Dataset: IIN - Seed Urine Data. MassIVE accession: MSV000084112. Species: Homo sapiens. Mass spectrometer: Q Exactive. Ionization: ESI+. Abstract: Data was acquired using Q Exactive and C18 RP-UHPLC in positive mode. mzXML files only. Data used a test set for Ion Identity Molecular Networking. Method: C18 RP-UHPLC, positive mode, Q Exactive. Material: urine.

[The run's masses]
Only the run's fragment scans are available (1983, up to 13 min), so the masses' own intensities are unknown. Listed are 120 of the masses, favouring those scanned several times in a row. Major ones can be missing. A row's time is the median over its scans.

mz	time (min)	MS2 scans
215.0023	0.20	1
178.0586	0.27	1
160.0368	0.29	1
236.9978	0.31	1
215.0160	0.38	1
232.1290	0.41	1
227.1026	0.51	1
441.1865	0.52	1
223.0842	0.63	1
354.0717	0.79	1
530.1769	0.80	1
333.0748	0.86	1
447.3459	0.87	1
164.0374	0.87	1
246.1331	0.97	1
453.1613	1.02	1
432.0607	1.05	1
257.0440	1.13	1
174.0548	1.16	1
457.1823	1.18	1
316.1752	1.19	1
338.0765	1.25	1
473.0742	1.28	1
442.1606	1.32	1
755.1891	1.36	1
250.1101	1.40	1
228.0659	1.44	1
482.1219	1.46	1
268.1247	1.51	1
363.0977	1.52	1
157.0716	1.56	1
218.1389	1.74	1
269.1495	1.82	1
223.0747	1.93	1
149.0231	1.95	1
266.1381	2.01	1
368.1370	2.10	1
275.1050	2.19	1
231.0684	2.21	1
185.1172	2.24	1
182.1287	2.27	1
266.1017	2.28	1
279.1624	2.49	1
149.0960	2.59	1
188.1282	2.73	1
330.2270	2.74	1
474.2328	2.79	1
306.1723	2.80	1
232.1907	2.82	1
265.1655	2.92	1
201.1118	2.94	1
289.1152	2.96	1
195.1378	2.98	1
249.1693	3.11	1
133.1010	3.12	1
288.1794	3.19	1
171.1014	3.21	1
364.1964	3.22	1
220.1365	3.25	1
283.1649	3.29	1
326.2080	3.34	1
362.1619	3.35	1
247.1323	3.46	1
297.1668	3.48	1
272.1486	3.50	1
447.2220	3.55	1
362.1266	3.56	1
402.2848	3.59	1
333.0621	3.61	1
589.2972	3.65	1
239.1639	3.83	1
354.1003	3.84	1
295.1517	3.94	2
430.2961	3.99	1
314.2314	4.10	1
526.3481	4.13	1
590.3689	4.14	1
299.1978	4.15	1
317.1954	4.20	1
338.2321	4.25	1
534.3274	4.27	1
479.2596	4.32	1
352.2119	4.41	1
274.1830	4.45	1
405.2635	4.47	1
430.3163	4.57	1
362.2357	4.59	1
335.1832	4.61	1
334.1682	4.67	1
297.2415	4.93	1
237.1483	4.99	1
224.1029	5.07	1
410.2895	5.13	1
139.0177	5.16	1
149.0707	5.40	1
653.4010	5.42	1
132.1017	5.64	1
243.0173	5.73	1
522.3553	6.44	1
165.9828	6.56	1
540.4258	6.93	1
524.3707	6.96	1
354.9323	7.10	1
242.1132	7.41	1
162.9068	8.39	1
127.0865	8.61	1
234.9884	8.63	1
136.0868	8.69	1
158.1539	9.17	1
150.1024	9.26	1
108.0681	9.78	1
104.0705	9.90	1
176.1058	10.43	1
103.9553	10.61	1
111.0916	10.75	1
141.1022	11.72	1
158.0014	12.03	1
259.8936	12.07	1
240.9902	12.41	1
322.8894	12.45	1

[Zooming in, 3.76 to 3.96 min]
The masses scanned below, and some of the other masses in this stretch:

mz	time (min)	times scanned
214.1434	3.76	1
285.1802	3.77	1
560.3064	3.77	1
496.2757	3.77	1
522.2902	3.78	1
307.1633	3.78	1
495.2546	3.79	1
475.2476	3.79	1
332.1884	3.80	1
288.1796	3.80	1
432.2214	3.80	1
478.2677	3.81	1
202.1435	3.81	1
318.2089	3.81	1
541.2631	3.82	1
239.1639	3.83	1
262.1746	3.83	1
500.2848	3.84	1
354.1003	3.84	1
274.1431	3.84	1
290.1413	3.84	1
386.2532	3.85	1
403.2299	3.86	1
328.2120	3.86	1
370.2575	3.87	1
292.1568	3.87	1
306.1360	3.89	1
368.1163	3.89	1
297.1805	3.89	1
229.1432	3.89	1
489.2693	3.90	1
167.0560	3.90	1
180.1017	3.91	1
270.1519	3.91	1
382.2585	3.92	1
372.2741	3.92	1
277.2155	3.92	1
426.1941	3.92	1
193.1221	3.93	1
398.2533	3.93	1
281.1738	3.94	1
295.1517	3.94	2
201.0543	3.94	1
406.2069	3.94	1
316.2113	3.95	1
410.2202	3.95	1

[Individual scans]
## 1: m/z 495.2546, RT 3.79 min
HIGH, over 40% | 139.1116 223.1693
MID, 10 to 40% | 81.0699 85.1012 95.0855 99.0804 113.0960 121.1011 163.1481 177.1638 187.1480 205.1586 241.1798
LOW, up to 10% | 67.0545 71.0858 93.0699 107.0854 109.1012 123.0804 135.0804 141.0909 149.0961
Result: Fragments with one fitting formula: 163.1481 C12H19+, 149.0961 C10H13O+, 141.0909 C8H13O2+, 139.1116 C9H15O+, 135.0804 C9H11O+, 123.0804 C8H11O+, 121.1011 C9H13+, 113.0960 C7H13O+, 109.1012 C8H13+, 107.0854 C8H11+, 99.0804 C6H11O+, 95.0855 C7H11+, 93.0699 C7H9+, 85.1012 C6H13+, 81.0699 C6H9+, 71.0858 C5H11+, 67.0545 C5H7+. Candidate ion formulas, none certain: C21H39N2O11+, score 0.41.

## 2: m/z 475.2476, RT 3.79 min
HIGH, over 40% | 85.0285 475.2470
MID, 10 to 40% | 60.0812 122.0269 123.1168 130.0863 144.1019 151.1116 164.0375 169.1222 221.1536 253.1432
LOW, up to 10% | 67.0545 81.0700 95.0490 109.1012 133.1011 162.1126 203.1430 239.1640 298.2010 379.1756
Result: C22H39N2O7S+; most likely C22H38N2O7S as [M+H]+. No structure assigned. A better scan would help confirm this. Estimated probability 0.72.
Assigned peaks: m/z 475.2470 C22H39N2O7S+ (precursor); m/z 298.2010 C16H28NO4+; m/z 253.1432 C14H21O4+; m/z 221.1536 C14H21O2+; m/z 203.1430 C14H19O+; m/z 169.1222 C10H17O2+; m/z 164.0375 C5H10NO3S+; m/z 151.1116 C10H15O+; m/z 144.1019 C7H14NO2+; m/z 133.1011 C10H13+; m/z 130.0863 C6H12NO2+; m/z 123.1168 C9H15+; m/z 122.0269 C3H8NO2S+; m/z 109.1012 C8H13+; m/z 95.0490 C6H7O+; m/z 85.0285 C4H5O2+; m/z 81.0700 C6H9+; m/z 67.0545 C5H7+; m/z 60.0812 C3H10N+
Possible structures for C22H38N2O7S [M+H]+ (probability): CCCCCC=CC(CC(=O)OC(CC(=O)[O-])C[N+](C)(C)C)SCC(NC(C)=O)C(=O)O (in silico) (0.11); other (0.89)

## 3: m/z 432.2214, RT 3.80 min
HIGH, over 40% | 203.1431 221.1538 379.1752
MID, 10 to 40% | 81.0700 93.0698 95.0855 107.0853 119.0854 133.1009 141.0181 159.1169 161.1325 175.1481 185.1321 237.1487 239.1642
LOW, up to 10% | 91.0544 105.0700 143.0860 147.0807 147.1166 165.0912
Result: C20H34NO9+; most likely C20H30O9 as [M+NH4]+. No structure assigned. Estimated probability 0.77.
Assigned peaks: m/z 379.1752 C20H27O7+ loss of 2 H2O + NH3; m/z 239.1642 C14H23O3+; m/z 237.1487 C14H21O3+; m/z 221.1538 C14H21O2+; m/z 203.1431 C14H19O+; m/z 185.1321 C14H17+; m/z 175.1481 C13H19+; m/z 165.0912 C10H13O2+; m/z 161.1325 C12H17+; m/z 159.1169 C12H15+; m/z 147.1166 C11H15+; m/z 147.0807 C10H11O+; m/z 143.0860 C11H11+; m/z 141.0181 C6H5O4+; m/z 133.1009 C10H13+; m/z 119.0854 C9H11+; m/z 107.0853 C8H11+; m/z 105.0700 C8H9+; m/z 95.0855 C7H11+; m/z 93.0698 C7H9+; m/z 91.0544 C7H7+; m/z 81.0700 C6H9+

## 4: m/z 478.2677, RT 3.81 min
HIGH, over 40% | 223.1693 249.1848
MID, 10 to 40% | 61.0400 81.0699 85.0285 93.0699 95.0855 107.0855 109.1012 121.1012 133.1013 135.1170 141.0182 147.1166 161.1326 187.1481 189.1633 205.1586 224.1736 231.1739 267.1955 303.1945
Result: Fragments with one fitting formula: 161.1326 C12H17+, 147.1166 C11H15+, 135.1170 C10H15+, 133.1013 C10H13+, 121.1012 C9H13+, 109.1012 C8H13+, 107.0855 C8H11+, 95.0855 C7H11+, 93.0699 C7H9+, 85.0285 C4H5O2+, 81.0699 C6H9+.

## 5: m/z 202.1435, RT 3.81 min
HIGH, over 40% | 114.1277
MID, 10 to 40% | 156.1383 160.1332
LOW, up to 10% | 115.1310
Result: [M+H]+ of C10H19NO3, probably N-Acetylaminooctanoic acid, CCCCCCC(NC(C)=O)C(=O)O. Estimated probability 0.73. Likely class: Carboxylic acids and derivatives.
Assigned peaks: m/z 160.1332 C8H18NO2+ loss of C2H2O; m/z 156.1383 C9H18NO+ loss of CH2O2; m/z 114.1277 C7H16N+ loss of C3H4O3
Possible structures for C10H19NO3 [M+H]+ (probability): N-Acetylaminooctanoic acid, CCCCCCC(NC(C)=O)C(=O)O (0.73); other (0.27)

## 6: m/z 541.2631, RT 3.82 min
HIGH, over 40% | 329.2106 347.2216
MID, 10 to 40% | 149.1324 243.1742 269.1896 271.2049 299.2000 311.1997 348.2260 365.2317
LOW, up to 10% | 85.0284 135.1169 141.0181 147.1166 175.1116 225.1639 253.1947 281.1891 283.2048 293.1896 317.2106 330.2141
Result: [M+H]+ of C27H40O11; a weak lead is CC12CCC(OC3OC(C(=O)O)C(O)C(O)C3O)CC1CCC1C2C(=O)CC2(C)C1CCC2(O)C(=O)CO or something close to it. Estimated probability 0.52. Likely class: Steroids and steroid derivatives.
Assigned peaks: m/z 365.2317 C21H33O5+; m/z 347.2216 C21H31O4+; m/z 329.2106 C21H29O3+; m/z 317.2106 C20H29O3+; m/z 311.1997 C21H27O2+; m/z 299.2000 C20H27O2+; m/z 293.1896 C21H25O+; m/z 283.2048 C20H27O+; m/z 281.1891 C20H25O+; m/z 271.2049 C19H27O+; m/z 269.1896 C19H25O+; m/z 253.1947 C19H25+; m/z 243.1742 C17H23O+; m/z 225.1639 C17H21+; m/z 175.1116 C12H15O+; m/z 149.1324 C11H17+; m/z 147.1166 C11H15+; m/z 141.0181 C6H5O4+; m/z 135.1169 C10H15+; m/z 85.0284 C4H5O2+
Possible structures for C27H40O11 [M+H]+ (probability): CC12CCC(OC3OC(C(=O)O)C(O)C(O)C3O)CC1CCC1C2C(=O)CC2(C)C1CCC2(O)C(=O)CO (0.33); CC12CCC(O)CC1CCC1C2C(=O)CC2(C)C1CCC2(O)C(=O)COC1OC(C(=O)O)C(O)C(O)C1O (0.23); other (0.44)

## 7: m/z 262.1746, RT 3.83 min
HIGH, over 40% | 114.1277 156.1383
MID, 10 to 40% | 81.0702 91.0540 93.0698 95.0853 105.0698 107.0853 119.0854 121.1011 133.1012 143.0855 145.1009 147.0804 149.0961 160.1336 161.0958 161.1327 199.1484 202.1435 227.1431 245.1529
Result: Fragments with one fitting formula: 160.1336 C8H18NO2+, 156.1383 C9H18NO+, 114.1277 C7H16N+, 95.0853 C7H11+, 81.0702 C6H9+.

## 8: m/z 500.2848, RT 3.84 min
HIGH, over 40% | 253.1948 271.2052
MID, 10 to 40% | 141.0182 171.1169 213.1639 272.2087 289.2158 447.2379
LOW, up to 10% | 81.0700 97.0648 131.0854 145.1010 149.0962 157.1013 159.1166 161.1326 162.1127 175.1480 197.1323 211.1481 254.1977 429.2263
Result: [M+NH4]+ of C25H38O9; a weak lead is 11-beta-hydroxyandrosterone-3-glucuronide, CC12CC(O)C3C(CCC4CC(OC5OC(C(=O)O)C(O)C(O)C5O)CCC43C)C1CCC2=O or something close to it. Estimated probability 0.51. Likely class: Steroids and steroid derivatives.
Assigned peaks: m/z 447.2379 C25H35O7+ loss of 2 H2O + NH3; m/z 429.2263 C25H33O6+; m/z 289.2158 C19H29O2+; m/z 271.2052 C19H27O+; m/z 253.1948 C19H25+; m/z 213.1639 C16H21+; m/z 211.1481 C16H19+; m/z 197.1323 C15H17+; m/z 175.1480 C13H19+; m/z 171.1169 C13H15+; m/z 162.1127 C7H16NO3+; m/z 161.1326 C12H17+; m/z 159.1166 C12H15+; m/z 157.1013 C12H13+; m/z 149.0962 C10H13O+; m/z 145.1010 C11H13+; m/z 141.0182 C6H5O4+; m/z 131.0854 C10H11+; m/z 97.0648 C6H9O+; m/z 81.0700 C6H9+
Possible structures for C25H38O9 [M+NH4]+ (probability): 11-beta-hydroxyandrosterone-3-glucuronide, CC12CC(O)C3C(CCC4CC(OC5OC(C(=O)O)C(O)C(O)C5O)CCC43C)C1CCC2=O (0.41); CC12CCC3C(CCC4CC(OC5OC(C(=O)O)C(O)C(O)C5O)CC(O)C43C)C1CCC2=O (0.07); other (0.52)

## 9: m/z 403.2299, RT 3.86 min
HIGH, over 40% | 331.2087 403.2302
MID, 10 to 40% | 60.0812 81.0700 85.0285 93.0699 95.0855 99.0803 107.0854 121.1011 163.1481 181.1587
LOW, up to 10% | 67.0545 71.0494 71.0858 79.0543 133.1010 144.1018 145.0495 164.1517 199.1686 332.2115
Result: Best ion formula, uncertain: C18H36NaO8+. Estimated probability 0.63.
Assigned peaks: m/z 403.2302 C18H36NaO8+ (precursor); m/z 331.2087 C15H32NaO6+ loss of C3H4O2; m/z 199.1686 C12H23O2+; m/z 181.1587 C12H21O+; m/z 163.1481 C12H19+; m/z 145.0495 C6H9O4+; m/z 133.1010 C10H13+; m/z 121.1011 C9H13+; m/z 107.0854 C8H11+; m/z 99.0803 C6H11O+; m/z 95.0855 C7H11+; m/z 93.0699 C7H9+; m/z 85.0285 C4H5O2+; m/z 81.0700 C6H9+; m/z 79.0543 C6H7+; m/z 71.0858 C5H11+; m/z 71.0494 C4H7O+; m/z 67.0545 C5H7+
Possible structures for C18H36O8 [M+Na]+ (probability): CCC(C)COCCOCCOCCOCCOCCOCCC(=O)O (0.20); CCCCCOCCOCCOCCOCCOCCOCCC(=O)O (0.06); other (0.74)

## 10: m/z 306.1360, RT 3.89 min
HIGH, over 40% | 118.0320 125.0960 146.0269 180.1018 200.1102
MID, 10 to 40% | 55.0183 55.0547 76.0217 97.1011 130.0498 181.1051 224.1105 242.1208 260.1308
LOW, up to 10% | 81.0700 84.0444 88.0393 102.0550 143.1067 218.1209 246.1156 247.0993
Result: C13H24NO5S+; most likely C13H23NO5S as [M+H]+. No structure assigned. Estimated probability 0.97. Likely class: Carboxylic acids and derivatives.
Assigned peaks: m/z 260.1308 C12H22NO3S+ loss of CH2O2; m/z 247.0993 C11H19O4S+ loss of C2H5NO; m/z 246.1156 C11H20NO3S+ loss of C2H4O2; m/z 242.1208 C12H20NO2S+ loss of CH2O2 + H2O; m/z 224.1105 C12H18NOS+; m/z 218.1209 C10H20NO2S+ loss of C3H4O3; m/z 200.1102 C10H18NOS+; m/z 180.1018 C10H14NO2+; m/z 146.0269 C5H8NO2S+; m/z 143.1067 C8H15O2+; m/z 130.0498 C5H8NO3+; m/z 125.0960 C8H13O+; m/z 118.0320 C4H8NOS+; m/z 102.0550 C4H8NO2+; m/z 97.1011 C7H13+; m/z 88.0393 C3H6NO2+; m/z 84.0444 C4H6NO+; m/z 81.0700 C6H9+; m/z 76.0217 C2H6NS+; m/z 55.0547 C4H7+; m/z 55.0183 C3H3O+

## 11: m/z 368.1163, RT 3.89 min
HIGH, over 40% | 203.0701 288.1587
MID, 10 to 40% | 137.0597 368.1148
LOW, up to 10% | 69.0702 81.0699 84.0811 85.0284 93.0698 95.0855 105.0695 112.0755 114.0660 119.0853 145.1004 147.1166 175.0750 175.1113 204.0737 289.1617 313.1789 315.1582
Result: C17H22NO6S+; most likely C17H21NO6S as [M+H]+. No structure assigned. Estimated probability 0.95.
Assigned peaks: m/z 368.1148 C17H22NO6S+ (precursor); m/z 288.1587 C17H22NO3+ loss of SO3; m/z 203.0701 C12H11O3+; m/z 175.1113 C12H15O+; m/z 175.0750 C11H11O2+; m/z 147.1166 C11H15+; m/z 145.1004 C11H13+; m/z 137.0597 C8H9O2+; m/z 119.0853 C9H11+; m/z 112.0755 C6H10NO+; m/z 105.0695 C8H9+; m/z 95.0855 C7H11+; m/z 93.0698 C7H9+; m/z 84.0811 C5H10N+; m/z 81.0699 C6H9+; m/z 69.0702 C5H9+
Possible structures for C17H21NO6S [M+H]+ (probability): COc1cc(C=CC=CC(=O)N2CCCCC2)ccc1OS(=O)(=O)O (in silico) (0.21); other (0.79)

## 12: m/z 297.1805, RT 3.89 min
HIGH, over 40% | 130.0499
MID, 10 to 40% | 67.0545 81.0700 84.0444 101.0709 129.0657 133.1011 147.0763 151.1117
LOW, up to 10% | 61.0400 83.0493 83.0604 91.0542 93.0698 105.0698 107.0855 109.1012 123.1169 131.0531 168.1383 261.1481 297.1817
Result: C15H25N2O4+; most likely C15H24N2O4 as [M+H]+. No structure assigned. Estimated probability 0.73. Likely class: Carboxylic acids and derivatives.
Assigned peaks: m/z 297.1817 C15H25N2O4+ (precursor); m/z 168.1383 C10H18NO+; m/z 151.1117 C10H15O+; m/z 147.0763 C5H11N2O3+; m/z 133.1011 C10H13+; m/z 130.0499 C5H8NO3+; m/z 129.0657 C5H9N2O2+; m/z 109.1012 C8H13+; m/z 107.0855 C8H11+; m/z 105.0698 C8H9+; m/z 101.0709 C4H9N2O+; m/z 93.0698 C7H9+; m/z 84.0444 C4H6NO+; m/z 83.0604 C4H7N2+; m/z 83.0493 C5H7O+; m/z 81.0700 C6H9+; m/z 67.0545 C5H7+

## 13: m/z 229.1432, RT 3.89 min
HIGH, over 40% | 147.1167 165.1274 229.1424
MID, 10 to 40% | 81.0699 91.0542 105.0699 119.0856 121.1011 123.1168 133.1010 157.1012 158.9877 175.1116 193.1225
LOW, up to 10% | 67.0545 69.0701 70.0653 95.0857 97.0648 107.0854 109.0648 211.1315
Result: [M+H]+ of C12H20O4. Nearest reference: FA 12:2;O2; the fit is partial. (fatty acid).
Assigned peaks: m/z 229.1424 C12H21O4+ (precursor); m/z 193.1225 C12H17O2+ loss of 2 H2O; m/z 175.1116 C12H15O+ loss of 3 H2O; m/z 165.1274 C11H17O+ loss of CH2O2 + H2O; m/z 157.1012 C12H13+; m/z 147.1167 C11H15+; m/z 133.1010 C10H13+; m/z 123.1168 C9H15+; m/z 121.1011 C9H13+; m/z 119.0856 C9H11+; m/z 109.0648 C7H9O+; m/z 107.0854 C8H11+; m/z 105.0699 C8H9+; m/z 97.0648 C6H9O+; m/z 95.0857 C7H11+; m/z 91.0542 C7H7+; m/z 81.0699 C6H9+; m/z 69.0701 C5H9+; m/z 67.0545 C5H7+

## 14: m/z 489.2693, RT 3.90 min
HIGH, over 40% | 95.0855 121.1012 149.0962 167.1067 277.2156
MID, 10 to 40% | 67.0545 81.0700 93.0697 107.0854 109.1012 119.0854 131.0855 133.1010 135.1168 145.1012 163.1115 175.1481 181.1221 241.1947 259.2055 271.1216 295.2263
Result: C24H41O10+; most likely C24H40O10 as [M+H]+. No structure assigned. Estimated probability 0.79. Likely class: Fatty Acyls.
Assigned peaks: m/z 295.2263 C18H31O3+; m/z 277.2156 C18H29O2+; m/z 259.2055 C18H27O+; m/z 241.1947 C18H25+; m/z 181.1221 C11H17O2+; m/z 175.1481 C13H19+; m/z 167.1067 C10H15O2+; m/z 163.1115 C11H15O+; m/z 149.0962 C10H13O+; m/z 145.1012 C11H13+; m/z 135.1168 C10H15+; m/z 133.1010 C10H13+; m/z 131.0855 C10H11+; m/z 121.1012 C9H13+; m/z 119.0854 C9H11+; m/z 109.1012 C8H13+; m/z 107.0854 C8H11+; m/z 95.0855 C7H11+; m/z 93.0697 C7H9+; m/z 81.0700 C6H9+; m/z 67.0545 C5H7+

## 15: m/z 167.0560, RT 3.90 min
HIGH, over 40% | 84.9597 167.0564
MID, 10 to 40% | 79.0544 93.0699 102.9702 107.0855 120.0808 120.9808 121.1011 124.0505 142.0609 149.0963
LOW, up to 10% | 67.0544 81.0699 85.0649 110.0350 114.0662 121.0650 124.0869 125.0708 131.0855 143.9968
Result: C6H7N4O2+; most likely C6H6N4O2 as [M+H]+. No structure assigned. Some main peaks are unassigned, so the spectrum may be mixed.

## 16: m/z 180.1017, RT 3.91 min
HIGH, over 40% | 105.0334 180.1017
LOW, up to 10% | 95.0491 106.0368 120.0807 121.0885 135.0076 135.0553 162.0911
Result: The ion is C10H14NO2+. May be an in-source fragment. Estimated probability 1.00.
Assigned peaks: m/z 180.1017 C10H14NO2+ (precursor); m/z 120.0807 C8H10N+ loss of C2H4O2; m/z 105.0334 C7H5O+ loss of C3H9NO

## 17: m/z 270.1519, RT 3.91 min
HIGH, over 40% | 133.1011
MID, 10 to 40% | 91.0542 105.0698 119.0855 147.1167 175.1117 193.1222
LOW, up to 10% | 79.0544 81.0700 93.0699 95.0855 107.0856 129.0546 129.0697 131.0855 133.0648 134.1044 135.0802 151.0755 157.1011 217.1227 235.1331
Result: Best ion formula, uncertain: C14H24NO2S+. Another ion of the same compound would help confirm this. Estimated probability 0.85.
Assigned peaks: m/z 193.1222 C12H17O2+ loss of C2H7NS; m/z 175.1117 C12H15O+; m/z 157.1011 C12H13+; m/z 151.0755 C9H11O2+; m/z 147.1167 C11H15+; m/z 133.1011 C10H13+; m/z 133.0648 C9H9O+; m/z 131.0855 C10H11+; m/z 129.0697 C10H9+; m/z 119.0855 C9H11+; m/z 107.0856 C8H11+; m/z 105.0698 C8H9+; m/z 95.0855 C7H11+; m/z 93.0699 C7H9+; m/z 91.0542 C7H7+; m/z 81.0700 C6H9+; m/z 79.0544 C6H7+

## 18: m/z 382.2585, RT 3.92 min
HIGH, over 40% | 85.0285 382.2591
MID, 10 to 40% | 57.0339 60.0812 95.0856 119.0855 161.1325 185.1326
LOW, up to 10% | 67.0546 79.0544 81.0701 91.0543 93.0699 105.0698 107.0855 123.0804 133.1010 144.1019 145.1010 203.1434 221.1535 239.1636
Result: Fragments are those of a acylcarnitine. Mass fits CAR 14:3;O, C21H35NO5, as [M+H]+.
Assigned peaks: m/z 382.2591 C21H36NO5+ (precursor); m/z 239.1636 C14H23O3+; m/z 221.1535 C14H21O2+; m/z 203.1434 C14H19O+; m/z 185.1326 C14H17+; m/z 161.1325 C12H17+; m/z 145.1010 C11H13+; m/z 144.1019 C7H14NO2+; m/z 133.1010 C10H13+; m/z 123.0804 C8H11O+; m/z 119.0855 C9H11+; m/z 107.0855 C8H11+; m/z 105.0698 C8H9+; m/z 95.0856 C7H11+; m/z 93.0699 C7H9+; m/z 91.0543 C7H7+; m/z 85.0285 C4H5O2+; m/z 81.0701 C6H9+; m/z 79.0544 C6H7+; m/z 67.0546 C5H7+; m/z 60.0812 C3H10N+; m/z 57.0339 C3H5O+

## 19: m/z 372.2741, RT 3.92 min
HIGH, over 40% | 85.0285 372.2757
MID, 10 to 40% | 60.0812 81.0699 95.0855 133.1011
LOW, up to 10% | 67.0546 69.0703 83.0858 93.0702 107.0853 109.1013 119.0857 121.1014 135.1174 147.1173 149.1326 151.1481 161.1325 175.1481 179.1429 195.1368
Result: CAR 13:1;O, C20H37NO5, [M+H]+; acylcarnitine by its class-specific fragments.
Assigned peaks: m/z 372.2757 C20H38NO5+ (precursor); m/z 179.1429 C12H19O+; m/z 175.1481 C13H19+; m/z 161.1325 C12H17+; m/z 151.1481 C11H19+; m/z 149.1326 C11H17+; m/z 147.1173 C11H15+; m/z 135.1174 C10H15+; m/z 133.1011 C10H13+; m/z 121.1014 C9H13+; m/z 119.0857 C9H11+; m/z 109.1013 C8H13+; m/z 107.0853 C8H11+; m/z 95.0855 C7H11+; m/z 93.0702 C7H9+; m/z 85.0285 C4H5O2+; m/z 83.0858 C6H11+; m/z 81.0699 C6H9+; m/z 69.0703 C5H9+; m/z 67.0546 C5H7+; m/z 60.0812 C3H10N+

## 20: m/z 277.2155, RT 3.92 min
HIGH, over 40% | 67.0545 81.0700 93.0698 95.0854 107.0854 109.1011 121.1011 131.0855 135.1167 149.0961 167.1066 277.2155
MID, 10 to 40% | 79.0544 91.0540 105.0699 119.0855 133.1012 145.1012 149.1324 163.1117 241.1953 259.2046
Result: The ion is C18H29O2+. Estimated probability 1.00. Likely class: Fatty Acyls.
Assigned peaks: m/z 277.2155 C18H29O2+ (precursor); m/z 259.2046 C18H27O+ loss of H2O; m/z 241.1953 C18H25+ loss of 2 H2O; m/z 167.1066 C10H15O2+; m/z 163.1117 C11H15O+; m/z 149.1324 C11H17+; m/z 149.0961 C10H13O+; m/z 145.1012 C11H13+; m/z 135.1167 C10H15+; m/z 133.1012 C10H13+; m/z 131.0855 C10H11+; m/z 121.1011 C9H13+; m/z 119.0855 C9H11+; m/z 109.1011 C8H13+; m/z 107.0854 C8H11+; m/z 105.0699 C8H9+; m/z 95.0854 C7H11+; m/z 93.0698 C7H9+; m/z 91.0540 C7H7+; m/z 81.0700 C6H9+; m/z 79.0544 C6H7+; m/z 67.0545 C5H7+

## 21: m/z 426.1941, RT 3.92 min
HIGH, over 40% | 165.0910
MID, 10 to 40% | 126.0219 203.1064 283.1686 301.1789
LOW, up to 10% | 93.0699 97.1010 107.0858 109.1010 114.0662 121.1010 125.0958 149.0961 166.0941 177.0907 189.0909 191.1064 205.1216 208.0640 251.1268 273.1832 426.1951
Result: C21H32NO6S+; most likely C21H31NO6S as [M+H]+. No structure assigned. Estimated probability 0.82.
Assigned peaks: m/z 426.1951 C21H32NO6S+ (precursor); m/z 301.1789 C19H25O3+; m/z 283.1686 C19H23O2+; m/z 251.1268 C14H19O4+; m/z 208.0640 C7H14NO4S+; m/z 205.1216 C13H17O2+; m/z 203.1064 C13H15O2+; m/z 191.1064 C12H15O2+; m/z 189.0909 C12H13O2+; m/z 177.0907 C11H13O2+; m/z 165.0910 C10H13O2+; m/z 149.0961 C10H13O+; m/z 126.0219 C2H8NO3S+; m/z 125.0958 C8H13O+; m/z 121.1010 C9H13+; m/z 109.1010 C8H13+; m/z 107.0858 C8H11+; m/z 97.1010 C7H13+; m/z 93.0699 C7H9+

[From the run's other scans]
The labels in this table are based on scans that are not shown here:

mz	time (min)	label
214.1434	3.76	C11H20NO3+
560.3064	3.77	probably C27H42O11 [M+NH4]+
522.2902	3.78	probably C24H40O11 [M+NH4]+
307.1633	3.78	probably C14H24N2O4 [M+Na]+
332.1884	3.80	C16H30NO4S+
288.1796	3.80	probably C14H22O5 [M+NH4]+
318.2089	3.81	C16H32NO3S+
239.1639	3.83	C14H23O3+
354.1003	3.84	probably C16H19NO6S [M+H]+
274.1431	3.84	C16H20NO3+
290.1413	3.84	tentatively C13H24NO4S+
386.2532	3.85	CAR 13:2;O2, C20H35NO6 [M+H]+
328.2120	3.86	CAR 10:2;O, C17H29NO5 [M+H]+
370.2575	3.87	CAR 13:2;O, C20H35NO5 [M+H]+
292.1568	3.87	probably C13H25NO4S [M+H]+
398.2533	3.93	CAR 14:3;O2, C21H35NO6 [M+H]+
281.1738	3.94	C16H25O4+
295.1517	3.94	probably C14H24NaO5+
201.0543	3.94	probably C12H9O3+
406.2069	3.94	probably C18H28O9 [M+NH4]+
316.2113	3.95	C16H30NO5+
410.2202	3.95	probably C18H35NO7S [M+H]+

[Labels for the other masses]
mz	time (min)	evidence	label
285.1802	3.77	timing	probably [M+H]+ of the molecule that gives 307.1633 (C14H24N2O4)
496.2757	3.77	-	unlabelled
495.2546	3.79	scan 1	unlabelled
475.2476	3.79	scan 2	probably C22H38N2O7S [M+H]+
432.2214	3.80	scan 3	probably C20H30O9 [M+NH4]+
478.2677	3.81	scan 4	unlabelled
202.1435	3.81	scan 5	likely N-Acetylaminooctanoic acid, C10H19NO3 [M+H]+
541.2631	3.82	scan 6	tentatively CC12CCC(OC3OC(C(=O)O)C(O)C(O)C3O)CC1CCC1C2C(=O)CC2(C)C1CCC2(O)C(=O)CO or an isomer, C27H40O11 [M+H]+
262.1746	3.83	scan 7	unlabelled
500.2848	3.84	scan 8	tentatively 11-beta-hydroxyandrosterone-3-glucuronide or an isomer, C25H38O9 [M+NH4]+
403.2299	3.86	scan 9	tentatively C18H36NaO8+
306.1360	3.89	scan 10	probably C13H23NO5S [M+H]+
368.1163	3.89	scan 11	probably C17H21NO6S [M+H]+
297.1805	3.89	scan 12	probably C15H24N2O4 [M+H]+
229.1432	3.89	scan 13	tentatively FA 12:2;O2 or an isomer, C12H20O4 [M+H]+
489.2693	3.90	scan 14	probably C24H40O10 [M+H]+
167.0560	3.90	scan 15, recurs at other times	probably C6H6N4O2 [M+H]+ (the spectrum may be mixed) (perhaps background, or a peak's tail)
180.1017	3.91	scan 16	C10H14NO2+
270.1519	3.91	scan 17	tentatively C14H24NO2S+
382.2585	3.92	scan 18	CAR 14:3;O, C21H35NO5 [M+H]+
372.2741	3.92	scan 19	CAR 13:1;O, C20H37NO5 [M+H]+
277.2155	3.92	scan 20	C18H29O2+
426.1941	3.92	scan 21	probably C21H31NO6S [M+H]+
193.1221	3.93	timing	probably [M+H-2H2O]+ of the molecule that gives 229.1432 (tentatively FA 12:2;O2 or an isomer)

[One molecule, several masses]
- At 3.78 min, 2 masses probably come from one molecule, C14H24N2O4: 307.1633 [M+Na]+ and 285.1802 [M+H]+.
- At 3.89 min, 2 masses probably come from one molecule, tentatively FA 12:2;O2 or an isomer (C12H20O4): 229.1432 [M+H]+ and 193.1221 [M+H-2H2O]+.